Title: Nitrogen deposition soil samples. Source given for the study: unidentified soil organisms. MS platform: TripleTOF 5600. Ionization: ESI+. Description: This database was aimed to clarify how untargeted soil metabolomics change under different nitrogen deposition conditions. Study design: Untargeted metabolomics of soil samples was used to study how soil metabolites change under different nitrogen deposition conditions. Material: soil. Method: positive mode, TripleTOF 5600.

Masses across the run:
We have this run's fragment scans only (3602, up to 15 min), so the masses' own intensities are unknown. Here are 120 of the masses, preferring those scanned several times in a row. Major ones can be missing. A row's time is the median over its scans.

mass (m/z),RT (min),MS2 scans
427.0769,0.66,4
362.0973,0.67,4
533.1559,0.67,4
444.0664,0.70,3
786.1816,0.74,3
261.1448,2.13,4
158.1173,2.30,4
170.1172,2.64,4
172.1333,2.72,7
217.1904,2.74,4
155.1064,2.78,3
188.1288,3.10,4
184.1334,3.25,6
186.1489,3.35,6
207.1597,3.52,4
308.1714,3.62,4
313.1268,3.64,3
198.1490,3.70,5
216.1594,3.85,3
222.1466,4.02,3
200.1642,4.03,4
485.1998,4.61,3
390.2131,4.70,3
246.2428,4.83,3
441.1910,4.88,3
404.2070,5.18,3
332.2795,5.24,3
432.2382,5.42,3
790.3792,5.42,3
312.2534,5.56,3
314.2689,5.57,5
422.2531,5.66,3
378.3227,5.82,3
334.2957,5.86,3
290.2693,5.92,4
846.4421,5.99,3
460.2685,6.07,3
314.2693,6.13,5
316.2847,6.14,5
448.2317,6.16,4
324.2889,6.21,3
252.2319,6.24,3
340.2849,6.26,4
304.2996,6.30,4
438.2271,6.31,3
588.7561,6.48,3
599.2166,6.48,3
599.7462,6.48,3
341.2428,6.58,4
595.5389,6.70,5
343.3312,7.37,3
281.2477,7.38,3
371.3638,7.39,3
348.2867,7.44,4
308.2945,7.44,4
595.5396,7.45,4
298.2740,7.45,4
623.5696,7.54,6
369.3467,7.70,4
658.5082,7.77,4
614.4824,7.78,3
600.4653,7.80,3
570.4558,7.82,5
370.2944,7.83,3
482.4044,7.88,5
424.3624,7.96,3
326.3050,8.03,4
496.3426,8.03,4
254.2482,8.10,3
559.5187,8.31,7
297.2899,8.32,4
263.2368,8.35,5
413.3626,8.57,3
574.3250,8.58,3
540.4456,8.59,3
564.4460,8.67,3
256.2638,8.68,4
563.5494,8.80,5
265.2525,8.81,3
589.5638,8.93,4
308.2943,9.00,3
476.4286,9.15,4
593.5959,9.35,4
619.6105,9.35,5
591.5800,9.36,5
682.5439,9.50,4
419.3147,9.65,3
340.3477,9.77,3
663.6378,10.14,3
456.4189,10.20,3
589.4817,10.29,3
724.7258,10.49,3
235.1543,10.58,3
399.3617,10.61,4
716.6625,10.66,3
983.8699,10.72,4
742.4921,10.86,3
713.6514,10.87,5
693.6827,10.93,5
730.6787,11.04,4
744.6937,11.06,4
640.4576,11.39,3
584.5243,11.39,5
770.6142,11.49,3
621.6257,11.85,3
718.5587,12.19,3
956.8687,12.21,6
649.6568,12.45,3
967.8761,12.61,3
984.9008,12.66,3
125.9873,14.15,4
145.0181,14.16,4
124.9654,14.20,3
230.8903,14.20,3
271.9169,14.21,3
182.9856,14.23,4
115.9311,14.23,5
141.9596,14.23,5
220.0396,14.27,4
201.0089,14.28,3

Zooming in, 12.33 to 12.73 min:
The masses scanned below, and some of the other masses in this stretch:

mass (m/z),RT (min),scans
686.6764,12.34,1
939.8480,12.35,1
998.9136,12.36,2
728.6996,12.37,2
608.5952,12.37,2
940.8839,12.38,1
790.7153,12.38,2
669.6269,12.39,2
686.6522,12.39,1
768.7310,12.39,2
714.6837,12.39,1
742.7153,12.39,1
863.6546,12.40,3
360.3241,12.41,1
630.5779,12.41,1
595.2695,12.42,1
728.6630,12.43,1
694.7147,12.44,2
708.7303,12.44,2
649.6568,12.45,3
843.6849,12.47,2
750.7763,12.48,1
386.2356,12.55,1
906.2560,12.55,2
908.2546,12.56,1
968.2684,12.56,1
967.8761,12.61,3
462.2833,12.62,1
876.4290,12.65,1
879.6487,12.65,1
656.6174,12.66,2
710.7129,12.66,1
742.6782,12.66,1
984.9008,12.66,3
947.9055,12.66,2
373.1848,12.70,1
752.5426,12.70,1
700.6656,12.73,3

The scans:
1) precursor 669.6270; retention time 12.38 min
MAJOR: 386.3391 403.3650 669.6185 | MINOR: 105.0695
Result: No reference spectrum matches. Ranked ion formulas (unconfirmed): C44H81N2O2+, score 0.33.

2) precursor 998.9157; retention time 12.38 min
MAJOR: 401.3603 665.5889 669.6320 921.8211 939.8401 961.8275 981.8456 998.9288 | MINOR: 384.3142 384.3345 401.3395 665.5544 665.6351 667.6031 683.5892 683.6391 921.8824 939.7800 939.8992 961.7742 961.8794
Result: Tentative composition C64H120NO6+. Estimated probability 0.66.
Assigned peaks: 939.8401 C61H111O6+ (C3H9N lost); 921.8824 C59H117O6+ (C5H3N lost); 921.8211 C61H109O5+; 683.6391 C46H83O3+; 401.3603 C24H49O4+; 401.3395 C27H45O2+; 384.3142 C22H42NO4+

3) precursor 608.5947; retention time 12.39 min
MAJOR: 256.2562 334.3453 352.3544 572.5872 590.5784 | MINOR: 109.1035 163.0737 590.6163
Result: Tentative composition C39H78NO3+. A better scan would help confirm this.

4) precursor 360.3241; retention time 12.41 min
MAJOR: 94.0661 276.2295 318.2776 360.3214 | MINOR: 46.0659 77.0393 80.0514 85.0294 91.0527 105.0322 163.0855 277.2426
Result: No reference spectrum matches. No confident formula. Losses from the precursor: C3H6 to 318.2776. Small ions: 94.0661 C6H8N+.

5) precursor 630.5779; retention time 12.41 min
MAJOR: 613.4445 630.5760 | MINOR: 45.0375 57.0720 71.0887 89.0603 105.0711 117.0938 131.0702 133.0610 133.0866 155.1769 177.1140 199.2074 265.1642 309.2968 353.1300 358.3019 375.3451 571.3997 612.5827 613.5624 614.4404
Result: Composition C39H77NNaO3+; not identified further. Another ion of the same compound would help confirm this.

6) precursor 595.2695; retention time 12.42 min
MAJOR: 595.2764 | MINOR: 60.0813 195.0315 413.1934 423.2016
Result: Tentative composition C28H44NaO12+. Another ion of the same compound would help confirm this. Estimated probability 0.67.
Assigned peaks: 595.2764 C28H44NaO12+ (precursor); 413.1934 C22H30NaO6+

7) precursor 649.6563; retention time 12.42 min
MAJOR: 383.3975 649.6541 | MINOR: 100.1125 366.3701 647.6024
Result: [M+H]+ of C42H84N2O2; a weak lead is N-[6-(octadecanoylamino)hexyl]octadecanamide, CCCCCCCCCCCCCCCCCC(=O)NCCCCCCNC(=O)CCCCCCCCCCCCCCCCC or something close to it. Estimated probability 0.63. Class: Fatty Acyls.
Assigned peaks: 649.6541 C42H85N2O2+ (precursor); 383.3975 C24H51N2O+; 366.3701 C24H48NO+; 100.1125 C6H14N+

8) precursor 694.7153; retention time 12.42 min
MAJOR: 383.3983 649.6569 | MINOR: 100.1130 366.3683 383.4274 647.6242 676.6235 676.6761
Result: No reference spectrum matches. Ranked ion formulas (unconfirmed): C49H92N+, score 0.12. Losses from the precursor: C2H7N to 649.6569.

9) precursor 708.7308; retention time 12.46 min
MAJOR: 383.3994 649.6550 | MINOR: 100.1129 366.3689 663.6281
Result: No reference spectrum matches. Ranked ion formulas (unconfirmed): C50H94N+, score 0.13. Losses from the precursor: C3H9N to 649.6550.

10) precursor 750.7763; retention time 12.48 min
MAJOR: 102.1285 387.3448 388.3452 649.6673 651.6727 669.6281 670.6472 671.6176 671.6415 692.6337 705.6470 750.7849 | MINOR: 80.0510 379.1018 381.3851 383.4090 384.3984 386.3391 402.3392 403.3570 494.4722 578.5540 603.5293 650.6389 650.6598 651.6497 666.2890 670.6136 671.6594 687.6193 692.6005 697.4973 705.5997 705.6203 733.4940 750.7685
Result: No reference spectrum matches. No confident formula. Small ions: 102.1285 C6H16N+, 80.0510 C5H6N+.

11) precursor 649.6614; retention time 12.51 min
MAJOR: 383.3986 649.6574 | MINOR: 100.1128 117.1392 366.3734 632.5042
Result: [M+H]+ of C42H84N2O2; a weak lead is N-[6-(octadecanoylamino)hexyl]octadecanamide, CCCCCCCCCCCCCCCCCC(=O)NCCCCCCNC(=O)CCCCCCCCCCCCCCCCC or something close to it. Estimated probability 0.63. Class: Fatty Acyls.
Assigned peaks: 649.6574 C42H85N2O2+ (precursor); 383.3986 C24H51N2O+; 366.3734 C24H48NO+; 100.1128 C6H14N+

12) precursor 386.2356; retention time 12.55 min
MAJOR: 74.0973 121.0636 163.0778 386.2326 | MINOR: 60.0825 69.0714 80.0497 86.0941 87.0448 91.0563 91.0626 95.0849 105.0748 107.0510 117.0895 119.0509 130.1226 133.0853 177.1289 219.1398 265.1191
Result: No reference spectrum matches. No confident formula. Small ions: 87.0448 C4H7O2+, 80.0497 C5H6N+, 74.0973 C4H12N+, 69.0714 C5H9+.

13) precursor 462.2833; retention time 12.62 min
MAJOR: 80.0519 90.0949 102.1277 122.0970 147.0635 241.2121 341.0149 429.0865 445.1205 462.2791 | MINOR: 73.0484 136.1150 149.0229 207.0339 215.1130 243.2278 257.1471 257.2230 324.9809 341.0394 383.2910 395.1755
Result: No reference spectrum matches. No confident formula. Small ions: 122.0970 C8H12N+, 102.1277 C6H16N+.

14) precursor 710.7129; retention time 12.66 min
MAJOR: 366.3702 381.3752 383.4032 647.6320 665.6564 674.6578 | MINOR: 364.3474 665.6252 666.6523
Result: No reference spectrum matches. Ranked ion formulas (unconfirmed): C49H92NO+, score 0.24. Losses from the precursor: C2H7N to 665.6564.

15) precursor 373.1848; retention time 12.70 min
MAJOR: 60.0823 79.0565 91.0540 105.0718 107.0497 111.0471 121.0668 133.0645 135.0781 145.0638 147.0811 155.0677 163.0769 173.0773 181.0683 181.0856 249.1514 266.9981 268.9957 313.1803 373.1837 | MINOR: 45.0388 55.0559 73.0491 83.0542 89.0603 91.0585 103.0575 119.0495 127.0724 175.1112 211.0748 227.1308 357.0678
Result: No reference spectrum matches. No confident formula. Small ions: 89.0603 C4H9O2+, 60.0823 C3H10N+.

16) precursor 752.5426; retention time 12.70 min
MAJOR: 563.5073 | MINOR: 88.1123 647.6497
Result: C39H79NO10P+; most likely C39H75O10P as [M+NH4]+. No structure assigned. Estimated probability 0.82.
Assigned peaks: 563.5073 C36H67O4+

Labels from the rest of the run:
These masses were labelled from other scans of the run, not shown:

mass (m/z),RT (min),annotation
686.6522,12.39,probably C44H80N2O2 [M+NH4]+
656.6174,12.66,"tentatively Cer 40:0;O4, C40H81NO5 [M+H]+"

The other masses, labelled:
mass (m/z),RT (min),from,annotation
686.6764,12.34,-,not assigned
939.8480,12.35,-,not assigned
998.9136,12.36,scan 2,tentatively C64H120NO6+
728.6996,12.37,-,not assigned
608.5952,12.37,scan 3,tentatively C39H78NO3+
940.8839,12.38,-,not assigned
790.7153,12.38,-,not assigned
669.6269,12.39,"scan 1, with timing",probably [M+H]+ of the molecule that gives 686.6522 (C44H80N2O2)
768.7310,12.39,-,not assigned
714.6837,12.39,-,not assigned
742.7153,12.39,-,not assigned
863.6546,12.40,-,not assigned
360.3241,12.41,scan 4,not assigned
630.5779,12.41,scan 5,probably C39H77NNaO3+
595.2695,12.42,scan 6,tentatively C28H44NaO12+
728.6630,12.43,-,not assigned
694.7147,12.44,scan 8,not assigned
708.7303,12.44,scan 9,not assigned
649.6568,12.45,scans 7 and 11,"tentatively N-[6-(octadecanoylamino)hexyl]octadecanamide or an isomer, C42H84N2O2 [M+H]+, usually a lab contaminant"
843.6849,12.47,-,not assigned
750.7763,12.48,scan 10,not assigned
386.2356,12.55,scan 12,not assigned
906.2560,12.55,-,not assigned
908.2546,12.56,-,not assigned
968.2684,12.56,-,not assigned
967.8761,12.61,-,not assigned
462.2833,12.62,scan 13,not assigned
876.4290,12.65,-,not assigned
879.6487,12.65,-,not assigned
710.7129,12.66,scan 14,not assigned
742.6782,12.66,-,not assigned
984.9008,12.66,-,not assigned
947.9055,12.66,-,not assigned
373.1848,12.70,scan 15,not assigned
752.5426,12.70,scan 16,probably C39H75O10P [M+NH4]+
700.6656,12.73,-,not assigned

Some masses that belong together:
- At 12.39 min, 2 masses probably come from one molecule, C44H80N2O2: 686.6522 [M+NH4]+ and 669.6269 [M+H]+.